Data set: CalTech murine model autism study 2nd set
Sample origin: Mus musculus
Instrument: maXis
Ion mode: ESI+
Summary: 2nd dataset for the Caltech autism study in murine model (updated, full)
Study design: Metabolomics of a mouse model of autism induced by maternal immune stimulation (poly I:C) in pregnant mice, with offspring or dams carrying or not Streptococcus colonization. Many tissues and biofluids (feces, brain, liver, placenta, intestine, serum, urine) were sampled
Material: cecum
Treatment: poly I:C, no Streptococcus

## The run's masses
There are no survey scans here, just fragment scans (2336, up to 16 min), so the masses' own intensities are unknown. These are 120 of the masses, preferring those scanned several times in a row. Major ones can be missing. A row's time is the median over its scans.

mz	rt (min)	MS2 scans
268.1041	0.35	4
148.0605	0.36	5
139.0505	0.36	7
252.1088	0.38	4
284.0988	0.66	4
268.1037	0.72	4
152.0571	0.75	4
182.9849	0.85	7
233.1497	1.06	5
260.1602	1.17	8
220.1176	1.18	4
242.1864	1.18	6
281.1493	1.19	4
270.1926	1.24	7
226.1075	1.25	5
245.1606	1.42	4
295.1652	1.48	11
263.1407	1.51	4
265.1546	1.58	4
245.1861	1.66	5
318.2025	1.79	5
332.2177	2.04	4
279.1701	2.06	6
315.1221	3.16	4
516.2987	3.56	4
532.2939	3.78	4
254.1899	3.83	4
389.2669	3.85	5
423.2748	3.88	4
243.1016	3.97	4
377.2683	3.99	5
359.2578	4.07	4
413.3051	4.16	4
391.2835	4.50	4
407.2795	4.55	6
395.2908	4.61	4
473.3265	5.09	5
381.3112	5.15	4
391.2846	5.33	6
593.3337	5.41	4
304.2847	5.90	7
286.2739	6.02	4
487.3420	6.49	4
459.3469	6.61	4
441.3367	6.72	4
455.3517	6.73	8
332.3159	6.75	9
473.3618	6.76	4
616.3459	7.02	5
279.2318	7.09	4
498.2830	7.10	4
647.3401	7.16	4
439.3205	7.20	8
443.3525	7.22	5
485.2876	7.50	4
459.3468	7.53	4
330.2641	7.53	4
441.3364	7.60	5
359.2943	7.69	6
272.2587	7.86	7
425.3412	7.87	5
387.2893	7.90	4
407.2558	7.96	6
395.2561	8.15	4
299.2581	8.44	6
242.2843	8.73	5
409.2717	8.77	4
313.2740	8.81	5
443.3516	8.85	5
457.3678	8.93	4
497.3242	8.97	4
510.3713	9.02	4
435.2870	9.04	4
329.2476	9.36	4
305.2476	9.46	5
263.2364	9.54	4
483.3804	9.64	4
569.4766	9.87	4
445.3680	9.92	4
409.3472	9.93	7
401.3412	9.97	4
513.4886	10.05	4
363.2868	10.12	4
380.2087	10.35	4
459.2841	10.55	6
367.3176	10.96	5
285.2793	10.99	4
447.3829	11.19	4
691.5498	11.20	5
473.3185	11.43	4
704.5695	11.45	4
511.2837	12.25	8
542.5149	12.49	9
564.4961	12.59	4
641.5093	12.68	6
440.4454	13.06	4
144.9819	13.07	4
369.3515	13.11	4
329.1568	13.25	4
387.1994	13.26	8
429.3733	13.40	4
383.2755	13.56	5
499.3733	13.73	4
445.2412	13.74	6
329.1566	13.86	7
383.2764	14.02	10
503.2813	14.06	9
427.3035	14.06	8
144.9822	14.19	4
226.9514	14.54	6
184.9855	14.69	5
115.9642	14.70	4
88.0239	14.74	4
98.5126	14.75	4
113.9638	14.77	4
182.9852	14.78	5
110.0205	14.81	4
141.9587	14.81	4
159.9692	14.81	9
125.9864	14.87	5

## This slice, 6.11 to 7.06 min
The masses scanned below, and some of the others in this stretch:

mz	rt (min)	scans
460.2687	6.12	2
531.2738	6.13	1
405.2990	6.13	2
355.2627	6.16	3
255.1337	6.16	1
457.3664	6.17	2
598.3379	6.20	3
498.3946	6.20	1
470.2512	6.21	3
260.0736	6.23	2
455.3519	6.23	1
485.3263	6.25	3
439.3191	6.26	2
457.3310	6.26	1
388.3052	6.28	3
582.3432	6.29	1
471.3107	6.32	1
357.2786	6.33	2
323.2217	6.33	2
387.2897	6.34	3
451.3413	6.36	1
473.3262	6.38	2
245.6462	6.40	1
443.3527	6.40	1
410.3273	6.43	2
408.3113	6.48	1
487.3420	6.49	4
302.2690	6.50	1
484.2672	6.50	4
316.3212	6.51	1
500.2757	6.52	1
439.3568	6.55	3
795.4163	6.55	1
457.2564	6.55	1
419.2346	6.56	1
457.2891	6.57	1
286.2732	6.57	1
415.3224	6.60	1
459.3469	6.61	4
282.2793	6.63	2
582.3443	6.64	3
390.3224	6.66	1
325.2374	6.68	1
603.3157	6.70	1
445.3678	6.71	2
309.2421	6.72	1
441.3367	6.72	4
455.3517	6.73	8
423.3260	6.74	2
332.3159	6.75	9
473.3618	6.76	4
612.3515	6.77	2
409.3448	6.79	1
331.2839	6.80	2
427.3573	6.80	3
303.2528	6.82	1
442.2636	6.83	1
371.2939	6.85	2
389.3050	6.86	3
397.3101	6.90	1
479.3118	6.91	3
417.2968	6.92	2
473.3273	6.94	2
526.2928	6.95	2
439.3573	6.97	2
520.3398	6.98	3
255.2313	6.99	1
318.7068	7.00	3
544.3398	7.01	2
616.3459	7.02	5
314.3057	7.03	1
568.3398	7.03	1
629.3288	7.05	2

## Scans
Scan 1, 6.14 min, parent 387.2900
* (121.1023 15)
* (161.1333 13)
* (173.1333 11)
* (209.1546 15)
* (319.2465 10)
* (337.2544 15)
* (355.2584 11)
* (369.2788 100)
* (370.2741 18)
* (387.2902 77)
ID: Ion formula C25H39O3+; adduct and structure open. (p = 0.97).
Peak formulas, by exact mass:
  m/z 161.1333 C12H17+
  m/z 173.1333 C13H17+
  m/z 209.1546 C13H21O2+
  m/z 369.2788 C25H37O2+ (H2O lost)
  m/z 387.2902 precursor

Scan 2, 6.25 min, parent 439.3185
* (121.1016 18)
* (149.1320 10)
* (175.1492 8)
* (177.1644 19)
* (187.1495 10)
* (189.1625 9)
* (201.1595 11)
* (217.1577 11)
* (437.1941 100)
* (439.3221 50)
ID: Small ions: 149.1320 C11H17+, 121.1016 C9H13+.

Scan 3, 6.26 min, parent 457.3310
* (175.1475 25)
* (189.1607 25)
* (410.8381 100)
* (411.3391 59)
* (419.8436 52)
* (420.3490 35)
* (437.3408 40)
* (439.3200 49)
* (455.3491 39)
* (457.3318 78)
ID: Ion formula probably C29H45O4+. Some main peaks are unassigned, so the spectrum may be mixed.

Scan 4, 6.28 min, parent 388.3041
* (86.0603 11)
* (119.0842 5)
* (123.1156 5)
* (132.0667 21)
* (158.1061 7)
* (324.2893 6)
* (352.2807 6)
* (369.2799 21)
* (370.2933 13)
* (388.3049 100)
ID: Ion formula probably C21H42NO5+. A better scan would help confirm this.

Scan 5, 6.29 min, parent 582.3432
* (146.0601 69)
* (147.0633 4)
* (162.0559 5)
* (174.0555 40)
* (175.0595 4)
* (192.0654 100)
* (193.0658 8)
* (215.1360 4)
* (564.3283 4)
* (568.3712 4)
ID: Ion formula probably C34H48NO7+. (p = 0.51).
Peak formulas, by exact mass:
  m/z 146.0601 C9H8NO+
  m/z 162.0559 C9H8NO2+
  m/z 174.0555 C10H8NO2+
  m/z 192.0654 C10H10NO3+

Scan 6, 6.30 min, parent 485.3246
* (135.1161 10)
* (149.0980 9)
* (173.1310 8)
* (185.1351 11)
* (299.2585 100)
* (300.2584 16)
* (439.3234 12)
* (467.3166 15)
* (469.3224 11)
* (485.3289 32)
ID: Ion formula probably C30H45O5+. (p = 0.61).
Peak formulas, by exact mass:
  m/z 135.1161 C10H15+
  m/z 299.2585 C18H35O3+
  m/z 467.3166 C30H43O4+ (H2O lost)
  m/z 485.3289 precursor

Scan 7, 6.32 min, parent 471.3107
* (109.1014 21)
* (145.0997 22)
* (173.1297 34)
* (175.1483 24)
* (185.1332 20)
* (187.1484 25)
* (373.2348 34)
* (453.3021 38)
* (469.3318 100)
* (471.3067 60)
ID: Losses from the precursor: H2O to 453.3021. Small ions: 109.1014 C8H13+.

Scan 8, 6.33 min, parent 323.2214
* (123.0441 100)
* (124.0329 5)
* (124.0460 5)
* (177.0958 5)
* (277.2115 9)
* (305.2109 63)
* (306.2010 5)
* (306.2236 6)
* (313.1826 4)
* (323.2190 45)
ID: C19H31O4+; most likely C19H30O4 as [M+H]+. No structure assigned. (p = 0.82).
Structure candidates for C19H30O4 [M+H]+, most likely first:
  1-(3,5-dihydroxyphenyl)-12-hydroxytridecan-2-one, CC(O)CCCCCCCCCC(=O)Cc1cc(O)cc(O)c1 (0.08)
  O=C(O)CCCCCCCCCCCCc1ccc(O)c(O)c1 (in silico) (0.03)
  not listed (0.89)
Peak formulas, by exact mass:
  m/z 123.0441 C7H7O2+
  m/z 305.2109 C19H29O3+ (H2O lost)
  m/z 323.2190 precursor

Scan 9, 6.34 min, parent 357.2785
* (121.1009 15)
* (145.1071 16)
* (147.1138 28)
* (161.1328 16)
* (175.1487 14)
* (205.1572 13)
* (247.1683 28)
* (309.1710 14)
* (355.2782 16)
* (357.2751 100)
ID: Small ions: 161.1328 C12H17+, 121.1009 C9H13+.

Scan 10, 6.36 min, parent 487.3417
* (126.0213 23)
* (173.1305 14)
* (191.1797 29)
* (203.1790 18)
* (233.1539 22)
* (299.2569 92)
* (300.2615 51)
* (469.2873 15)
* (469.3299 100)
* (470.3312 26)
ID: C30H47O5+; most likely C30H46O5 as [M+H]+. No structure assigned. (p = 0.93). Likely class: Prenol lipids.
Structure candidates for C30H46O5 [M+H]+, most likely first:
  CC1(C(=O)O)CCC2(C(=O)O)CCC3(C)C(=CCC4C5(C)CCC(O)C(C)(C)C5CCC43C)C2C1 (0.19)
  not listed (0.81)
Peak formulas, by exact mass:
  m/z 191.1797 C14H23+
  m/z 203.1790 C15H23+
  m/z 233.1539 C15H21O2+
  m/z 299.2569 C18H35O3+
  m/z 469.3299 C30H45O4+ (H2O lost)

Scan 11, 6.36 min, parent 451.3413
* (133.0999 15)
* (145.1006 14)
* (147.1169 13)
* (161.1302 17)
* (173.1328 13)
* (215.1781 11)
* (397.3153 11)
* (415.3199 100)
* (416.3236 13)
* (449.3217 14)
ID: Ion formula C27H47O5+; adduct and structure open. (p = 0.99). Likely class: Steroids and steroid derivatives.
Peak formulas, by exact mass:
  m/z 145.1006 C11H13+
  m/z 147.1169 C11H15+
  m/z 173.1328 C13H17+
  m/z 415.3199 C27H43O3+ (2 H2O lost)

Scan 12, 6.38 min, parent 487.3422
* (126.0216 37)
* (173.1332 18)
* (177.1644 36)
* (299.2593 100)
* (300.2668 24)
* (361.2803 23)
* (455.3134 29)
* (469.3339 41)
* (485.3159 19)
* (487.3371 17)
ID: Ion formula C30H47O5+; adduct and structure open. (p = 0.99).
Structure candidates for C30H46O5 [M+H]+, most likely first:
  Quillaic acid, CC1(C)CCC2(C(=O)O)C(O)CC3(C)C(=CCC4C5(C)CCC(O)C(C)(C=O)C5CCC43C)C2C1 (0.22)
  actinidic acid, C=C1CCC2(C(=O)O)CCC3(C)C(=CCC4C5(C)CC(O)C(O)C(C)(CO)C5CCC43C)C2C1C (0.06)
  not listed (0.72)
Peak formulas, by exact mass:
  m/z 173.1332 C13H17+
  m/z 177.1644 C13H21+
  m/z 299.2593 C18H35O3+
  m/z 487.3371 precursor

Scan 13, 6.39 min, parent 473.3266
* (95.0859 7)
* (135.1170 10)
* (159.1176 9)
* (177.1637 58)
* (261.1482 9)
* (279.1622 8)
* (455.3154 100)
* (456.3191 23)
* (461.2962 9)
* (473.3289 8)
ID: Ion formula C29H45O5+; adduct and structure open. May be an in-source fragment. (p = 1.00).
Peak formulas, by exact mass:
  m/z 95.0859 C7H11+
  m/z 135.1170 C10H15+
  m/z 159.1176 C12H15+
  m/z 177.1637 C13H21+
  m/z 261.1482 C16H21O3+
  m/z 455.3154 C29H43O4+ (H2O lost)
  m/z 473.3289 precursor

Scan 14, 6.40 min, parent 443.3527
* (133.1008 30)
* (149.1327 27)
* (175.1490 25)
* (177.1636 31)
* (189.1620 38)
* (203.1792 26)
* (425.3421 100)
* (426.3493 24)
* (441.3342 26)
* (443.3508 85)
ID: Ion formula C29H47O3+; adduct and structure open. (p = 1.00).
Peak formulas, by exact mass:
  m/z 133.1008 C10H13+
  m/z 149.1327 C11H17+
  m/z 175.1490 C13H19+
  m/z 177.1636 C13H21+
  m/z 203.1792 C15H23+
  m/z 425.3421 C29H45O2+ (H2O lost)
  m/z 426.3493 C29H46O2+•
  m/z 443.3508 precursor

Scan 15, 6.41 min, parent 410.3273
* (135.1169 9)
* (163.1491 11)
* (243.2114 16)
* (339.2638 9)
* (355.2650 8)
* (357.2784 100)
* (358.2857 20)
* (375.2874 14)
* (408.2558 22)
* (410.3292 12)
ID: Ion formula C24H44NO4+; adduct and structure open. (p = 0.98). Likely class: Steroids and steroid derivatives.
Structure candidates for C24H40O4 [M+NH4]+, most likely first:
  Deoxycholic acid, CC(CCC(=O)O)C1CCC2C3CCC4CC(O)CCC4(C)C3CC(O)C12C (0.07)
  ChenoDeoxyCholic acid, CC(CCC(=O)O)C1CCC2C3C(O)CC4CC(O)CCC4(C)C3CCC12C (0.04)
  Hyodeoxycholic acid, CC(CCC(=O)O)C1CCC2C3CC(O)C4CC(O)CCC4(C)C3CCC12C (0.03)
  not listed (0.86)
Peak formulas, by exact mass:
  m/z 135.1169 C10H15+
  m/z 163.1491 C12H19+
  m/z 357.2784 C24H37O2+ (2 H2O + NH3 lost)
  m/z 358.2857 C24H38O2+•
  m/z 410.3292 precursor

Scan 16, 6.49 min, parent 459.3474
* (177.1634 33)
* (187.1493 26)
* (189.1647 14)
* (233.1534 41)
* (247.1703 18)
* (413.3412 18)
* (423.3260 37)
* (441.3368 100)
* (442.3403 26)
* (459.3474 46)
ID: Ion formula C29H47O4+; adduct and structure open. (p = 1.00). Likely class: Prenol lipids.
Peak formulas, by exact mass:
  m/z 177.1634 C13H21+
  m/z 189.1647 C14H21+
  m/z 233.1534 C15H21O2+
  m/z 247.1703 C16H23O2+
  m/z 413.3412 C28H45O2+ (CH2O2 lost)
  m/z 423.3260 C29H43O2+ (2 H2O lost)
  m/z 441.3368 C29H45O3+ (H2O lost)
  m/z 459.3474 precursor

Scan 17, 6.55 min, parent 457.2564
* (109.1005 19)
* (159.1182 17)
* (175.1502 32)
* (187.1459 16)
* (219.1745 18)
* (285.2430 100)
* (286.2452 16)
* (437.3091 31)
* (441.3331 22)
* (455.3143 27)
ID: Small ions: 109.1005 C8H13+.

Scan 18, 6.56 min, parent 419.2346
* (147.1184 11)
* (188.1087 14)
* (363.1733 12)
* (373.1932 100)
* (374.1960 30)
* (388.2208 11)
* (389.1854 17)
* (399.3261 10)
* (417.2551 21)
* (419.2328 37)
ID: Losses from the precursor: C2H6O to 373.1932, C4H8 to 363.1733.

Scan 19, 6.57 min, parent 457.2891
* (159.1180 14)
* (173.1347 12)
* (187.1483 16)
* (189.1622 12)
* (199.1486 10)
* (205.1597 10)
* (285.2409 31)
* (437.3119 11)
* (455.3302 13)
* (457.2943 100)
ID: Unknown.

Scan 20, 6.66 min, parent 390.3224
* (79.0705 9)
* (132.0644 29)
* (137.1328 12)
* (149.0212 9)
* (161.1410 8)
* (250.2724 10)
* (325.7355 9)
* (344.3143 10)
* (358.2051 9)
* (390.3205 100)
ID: Small ions: 137.1328 C10H17+.

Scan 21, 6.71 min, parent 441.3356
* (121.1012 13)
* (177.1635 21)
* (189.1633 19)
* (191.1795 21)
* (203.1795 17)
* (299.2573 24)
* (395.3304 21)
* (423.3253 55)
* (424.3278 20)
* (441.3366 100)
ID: Ion formula C29H45O3+; adduct and structure open. (p = 0.99).
Peak formulas, by exact mass:
  m/z 121.1012 C9H13+
  m/z 177.1635 C13H21+
  m/z 189.1633 C14H21+
  m/z 191.1795 C14H23+
  m/z 203.1795 C15H23+
  m/z 299.2573 C18H35O3+
  m/z 395.3304 C28H43O+ (CH2O2 lost)
  m/z 423.3253 C29H43O2+ (H2O lost)
  m/z 441.3366 precursor

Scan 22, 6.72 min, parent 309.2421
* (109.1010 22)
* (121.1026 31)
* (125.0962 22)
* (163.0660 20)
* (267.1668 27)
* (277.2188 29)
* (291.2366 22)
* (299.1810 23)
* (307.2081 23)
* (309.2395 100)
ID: Small ions: 125.0962 C8H13O+, 109.1010 C8H13+.

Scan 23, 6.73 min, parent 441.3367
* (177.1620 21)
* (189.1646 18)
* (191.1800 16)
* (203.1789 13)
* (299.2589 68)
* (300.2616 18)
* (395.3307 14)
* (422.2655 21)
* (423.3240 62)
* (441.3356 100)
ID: Ion formula C29H45O3+; adduct and structure open. (p = 0.99).
Peak formulas, by exact mass:
  m/z 189.1646 C14H21+
  m/z 191.1800 C14H23+
  m/z 203.1789 C15H23+
  m/z 299.2589 C18H35O3+
  m/z 395.3307 C28H43O+ (CH2O2 lost)
  m/z 441.3356 precursor

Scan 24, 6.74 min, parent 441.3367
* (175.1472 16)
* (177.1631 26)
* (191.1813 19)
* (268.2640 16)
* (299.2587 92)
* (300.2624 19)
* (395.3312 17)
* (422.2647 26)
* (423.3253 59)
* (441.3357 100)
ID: Ion formula C29H45O3+; adduct and structure open. (p = 0.99).
Peak formulas, by exact mass:
  m/z 177.1631 C13H21+
  m/z 299.2587 C18H35O3+
  m/z 395.3312 C28H43O+ (CH2O2 lost)
  m/z 423.3253 C29H43O2+ (H2O lost)
  m/z 441.3357 precursor

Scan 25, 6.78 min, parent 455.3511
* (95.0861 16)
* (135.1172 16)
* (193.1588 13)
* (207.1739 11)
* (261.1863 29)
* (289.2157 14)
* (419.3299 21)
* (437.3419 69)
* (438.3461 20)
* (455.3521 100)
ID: Ion formula C30H47O3+; adduct and structure open. (p = 1.00). Likely class: Prenol lipids.
Peak formulas, by exact mass:
  m/z 95.0861 C7H11+
  m/z 135.1172 C10H15+
  m/z 193.1588 C13H21O+
  m/z 207.1739 C14H23O+
  m/z 289.2157 C19H29O2+
  m/z 419.3299 C30H43O+ (2 H2O lost)
  m/z 437.3419 C30H45O2+ (H2O lost)
  m/z 455.3521 precursor

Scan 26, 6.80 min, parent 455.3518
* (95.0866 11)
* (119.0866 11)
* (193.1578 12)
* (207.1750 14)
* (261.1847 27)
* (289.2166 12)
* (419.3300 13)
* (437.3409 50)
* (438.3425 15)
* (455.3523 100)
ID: Ion formula C30H47O3+; adduct and structure open. (p = 1.00).
Peak formulas, by exact mass:
  m/z 193.1578 C13H21O+
  m/z 207.1750 C14H23O+
  m/z 261.1847 C17H25O2+
  m/z 289.2166 C19H29O2+
  m/z 419.3300 C30H43O+ (2 H2O lost)
  m/z 437.3409 C30H45O2+ (H2O lost)
  m/z 455.3523 precursor

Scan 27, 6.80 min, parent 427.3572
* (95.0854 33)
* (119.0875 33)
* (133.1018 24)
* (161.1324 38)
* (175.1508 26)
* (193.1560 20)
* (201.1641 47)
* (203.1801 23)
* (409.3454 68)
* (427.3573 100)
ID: Ion formula C29H47O2+; adduct and structure open. (p = 0.99).
Peak formulas, by exact mass:
  m/z 95.0854 C7H11+
  m/z 133.1018 C10H13+
  m/z 161.1324 C12H17+
  m/z 201.1641 C15H21+
  m/z 203.1801 C15H23+
  m/z 409.3454 C29H45O+ (H2O lost)
  m/z 427.3573 precursor

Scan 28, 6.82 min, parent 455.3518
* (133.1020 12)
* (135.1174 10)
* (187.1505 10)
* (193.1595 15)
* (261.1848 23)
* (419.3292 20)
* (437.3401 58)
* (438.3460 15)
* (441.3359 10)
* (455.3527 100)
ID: Ion formula C30H47O3+; adduct and structure open. (p = 1.00). Likely class: Prenol lipids.
Peak formulas, by exact mass:
  m/z 133.1020 C10H13+
  m/z 135.1174 C10H15+
  m/z 193.1595 C13H21O+
  m/z 261.1848 C17H25O2+
  m/z 419.3292 C30H43O+ (2 H2O lost)
  m/z 437.3401 C30H45O2+ (H2O lost)
  m/z 441.3359 C29H45O3+ (CH2 lost)
  m/z 455.3527 precursor

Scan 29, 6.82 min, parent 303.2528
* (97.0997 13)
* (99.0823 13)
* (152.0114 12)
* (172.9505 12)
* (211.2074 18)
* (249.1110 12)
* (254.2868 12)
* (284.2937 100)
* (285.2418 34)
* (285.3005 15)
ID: Ion formula probably C17H35O4+.

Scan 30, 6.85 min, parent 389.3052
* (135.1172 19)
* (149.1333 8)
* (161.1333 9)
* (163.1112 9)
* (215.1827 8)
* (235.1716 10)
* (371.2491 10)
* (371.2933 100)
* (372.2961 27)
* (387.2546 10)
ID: Ion formula C25H41O3+; adduct and structure open. (p = 1.00). Likely class: Steroids and steroid derivatives.
Structure candidates, most likely first:
  COC(=O)CCC(C)C1CCC2C3CC(O)C4CC(O)CCC4(C)C3CCC12C as [M+H-H2O]+ (0.09)
  COC(=O)CCC(C)C1CCC2C3CC=C4CC(O)CCC4(C)C3CCC12C as [M+H]+ (0.08)
  not listed (0.83)
Peak formulas, by exact mass:
  m/z 135.1172 C10H15+
  m/z 149.1333 C11H17+
  m/z 161.1333 C12H17+
  m/z 163.1112 C11H15O+
  m/z 371.2933 C25H39O2+ (H2O lost)

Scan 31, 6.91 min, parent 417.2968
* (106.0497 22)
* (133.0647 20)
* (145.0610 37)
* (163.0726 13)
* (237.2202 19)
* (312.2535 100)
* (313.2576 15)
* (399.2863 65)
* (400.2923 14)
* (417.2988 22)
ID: C21H41N2O6+; most likely C21H40N2O6 as [M+H]+. No structure assigned. (p = 0.95). Likely class: Carboxylic acids and derivatives.
Structure candidates for C21H40N2O6 [M+H]+, most likely first:
  CCCCCCCCCCCCCC(O)CC(=O)NCC(=O)NC(CO)C(=O)O (in silico) (0.20)
  CC(C)CCCCCCCCCCC(O)CC(=O)NCC(=O)NC(CO)C(=O)O (in silico) (0.04)
  not listed (0.76)
Peak formulas, by exact mass:
  m/z 106.0497 C3H8NO3+
  m/z 133.0647 C9H9O+
  m/z 145.0610 C5H9N2O3+
  m/z 312.2535 C18H34NO3+
  m/z 399.2863 C21H39N2O5+ (H2O lost)
  m/z 417.2988 precursor

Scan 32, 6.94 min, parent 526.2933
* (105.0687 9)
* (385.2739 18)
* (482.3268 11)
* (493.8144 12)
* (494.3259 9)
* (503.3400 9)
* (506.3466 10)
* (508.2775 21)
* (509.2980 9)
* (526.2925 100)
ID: Lipid: LPE 22:6 (C27H44NO7P, [M+H]+).
Peak formulas, by exact mass:
  m/z 385.2739 C25H37O3+
  m/z 526.2925 precursor

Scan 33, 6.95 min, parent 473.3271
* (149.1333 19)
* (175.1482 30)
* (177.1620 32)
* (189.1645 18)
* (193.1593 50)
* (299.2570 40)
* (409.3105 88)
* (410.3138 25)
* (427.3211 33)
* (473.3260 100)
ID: C29H45O5+; most likely C29H44O5 as [M+H]+. No structure assigned. (p = 0.96).
Peak formulas, by exact mass:
  m/z 149.1333 C11H17+
  m/z 175.1482 C13H19+
  m/z 189.1645 C14H21+
  m/z 193.1593 C13H21O+
  m/z 299.2570 C18H35O3+
  m/z 409.3105 C28H41O2+ (CH2O2 + H2O lost)
  m/z 427.3211 C28H43O3+ (CH2O2 lost)
  m/z 473.3260 precursor

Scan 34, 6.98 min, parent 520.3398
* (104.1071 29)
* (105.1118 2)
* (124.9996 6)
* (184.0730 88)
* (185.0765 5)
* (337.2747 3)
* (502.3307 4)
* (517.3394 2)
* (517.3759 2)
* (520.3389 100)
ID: Fragments are those of a lysophosphatidylcholine. Mass fits LPC 18:2, C26H50NO7P, as [M+H]+.
Peak formulas, by exact mass:
  m/z 104.1071 C5H14NO+
  m/z 124.9996 C2H6O4P+
  m/z 184.0730 C5H15NO4P+
  m/z 502.3307 C26H49NO6P+ (H2O lost)
  m/z 520.3389 precursor

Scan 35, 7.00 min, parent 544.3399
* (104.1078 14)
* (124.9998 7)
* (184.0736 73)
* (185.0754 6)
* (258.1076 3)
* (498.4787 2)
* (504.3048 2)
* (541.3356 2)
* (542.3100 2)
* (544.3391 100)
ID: Lipid: LPC 20:4 (C28H50NO7P, [M+H]+).
Peak formulas, by exact mass:
  m/z 104.1078 C5H14NO+
  m/z 124.9998 C2H6O4P+
  m/z 184.0736 C5H15NO4P+
  m/z 544.3391 precursor

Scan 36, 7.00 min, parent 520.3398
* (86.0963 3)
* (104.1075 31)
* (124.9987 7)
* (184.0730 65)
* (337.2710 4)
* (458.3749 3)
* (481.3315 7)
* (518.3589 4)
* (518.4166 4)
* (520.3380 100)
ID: Level 3: LPC 18:2 | C26H50NO7P | [M+H]+.
Peak formulas, by exact mass:
  m/z 86.0963 C5H12N+
  m/z 104.1075 C5H14NO+
  m/z 184.0730 C5H15NO4P+
  m/z 520.3380 precursor

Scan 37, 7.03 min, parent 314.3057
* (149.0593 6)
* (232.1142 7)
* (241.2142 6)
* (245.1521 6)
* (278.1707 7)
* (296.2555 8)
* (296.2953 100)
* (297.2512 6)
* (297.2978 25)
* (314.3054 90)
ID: C19H40NO2+; most likely C19H39NO2 as [M+H]+. No structure assigned. (p = 0.92).
Peak formulas, by exact mass:
  m/z 296.2953 C19H38NO+ (H2O lost)
  m/z 314.3054 precursor

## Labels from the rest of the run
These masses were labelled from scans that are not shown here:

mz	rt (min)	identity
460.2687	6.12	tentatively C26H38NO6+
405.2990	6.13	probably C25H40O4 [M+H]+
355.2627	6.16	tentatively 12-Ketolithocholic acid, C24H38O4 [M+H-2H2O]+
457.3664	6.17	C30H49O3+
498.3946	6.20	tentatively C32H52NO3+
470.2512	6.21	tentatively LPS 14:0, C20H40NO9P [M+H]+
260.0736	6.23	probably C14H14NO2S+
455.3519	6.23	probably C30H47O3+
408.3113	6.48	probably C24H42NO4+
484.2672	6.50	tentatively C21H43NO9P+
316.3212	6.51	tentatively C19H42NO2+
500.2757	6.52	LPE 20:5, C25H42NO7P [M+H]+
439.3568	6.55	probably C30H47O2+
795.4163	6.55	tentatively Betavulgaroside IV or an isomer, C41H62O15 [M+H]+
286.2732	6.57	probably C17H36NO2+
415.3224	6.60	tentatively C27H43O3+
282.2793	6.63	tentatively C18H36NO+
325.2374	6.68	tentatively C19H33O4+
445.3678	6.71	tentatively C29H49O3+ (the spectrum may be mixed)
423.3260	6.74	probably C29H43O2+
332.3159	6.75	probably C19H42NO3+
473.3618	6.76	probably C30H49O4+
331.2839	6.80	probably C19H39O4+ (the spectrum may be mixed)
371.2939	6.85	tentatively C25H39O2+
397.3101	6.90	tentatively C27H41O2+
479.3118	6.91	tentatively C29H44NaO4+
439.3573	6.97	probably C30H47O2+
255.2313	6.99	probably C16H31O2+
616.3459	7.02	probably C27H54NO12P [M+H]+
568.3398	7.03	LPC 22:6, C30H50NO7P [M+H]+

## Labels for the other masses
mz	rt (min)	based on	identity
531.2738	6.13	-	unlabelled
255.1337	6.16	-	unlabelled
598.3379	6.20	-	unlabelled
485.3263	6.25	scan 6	tentatively C30H45O5+
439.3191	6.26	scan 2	unlabelled
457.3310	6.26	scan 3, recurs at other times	tentatively C29H45O4+ (the spectrum may be mixed) (perhaps background, or a peak's tail)
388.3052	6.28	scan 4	tentatively C21H42NO5+
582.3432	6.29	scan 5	tentatively C34H48NO7+
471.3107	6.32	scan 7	unlabelled
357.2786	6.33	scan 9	unlabelled
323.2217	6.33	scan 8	probably C19H30O4 [M+H]+
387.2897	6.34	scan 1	C25H39O3+
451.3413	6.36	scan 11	C27H47O5+
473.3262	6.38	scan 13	C29H45O5+
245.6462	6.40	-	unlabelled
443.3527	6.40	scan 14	C29H47O3+
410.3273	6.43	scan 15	C24H44NO4+
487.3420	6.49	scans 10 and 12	probably C30H46O5 [M+H]+
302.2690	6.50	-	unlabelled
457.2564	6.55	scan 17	unlabelled
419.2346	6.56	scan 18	unlabelled
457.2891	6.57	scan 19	unlabelled
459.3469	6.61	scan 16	C29H47O4+
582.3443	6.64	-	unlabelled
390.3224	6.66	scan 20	unlabelled
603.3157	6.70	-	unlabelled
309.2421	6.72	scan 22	unlabelled
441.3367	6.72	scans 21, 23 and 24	C29H45O3+
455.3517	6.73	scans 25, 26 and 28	C30H47O3+
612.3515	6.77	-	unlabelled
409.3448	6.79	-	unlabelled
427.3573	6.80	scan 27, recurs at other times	C29H47O2+ (perhaps background, or a peak's tail)
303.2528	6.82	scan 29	tentatively C17H35O4+
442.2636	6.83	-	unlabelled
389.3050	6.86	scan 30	C25H41O3+
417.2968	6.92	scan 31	probably C21H40N2O6 [M+H]+
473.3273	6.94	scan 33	probably C29H44O5 [M+H]+
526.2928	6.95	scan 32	LPE 22:6, C27H44NO7P [M+H]+
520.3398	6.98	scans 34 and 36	LPC 18:2, C26H50NO7P [M+H]+
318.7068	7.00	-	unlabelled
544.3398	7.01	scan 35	LPC 20:4, C28H50NO7P [M+H]+
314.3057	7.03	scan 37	probably C19H39NO2 [M+H]+
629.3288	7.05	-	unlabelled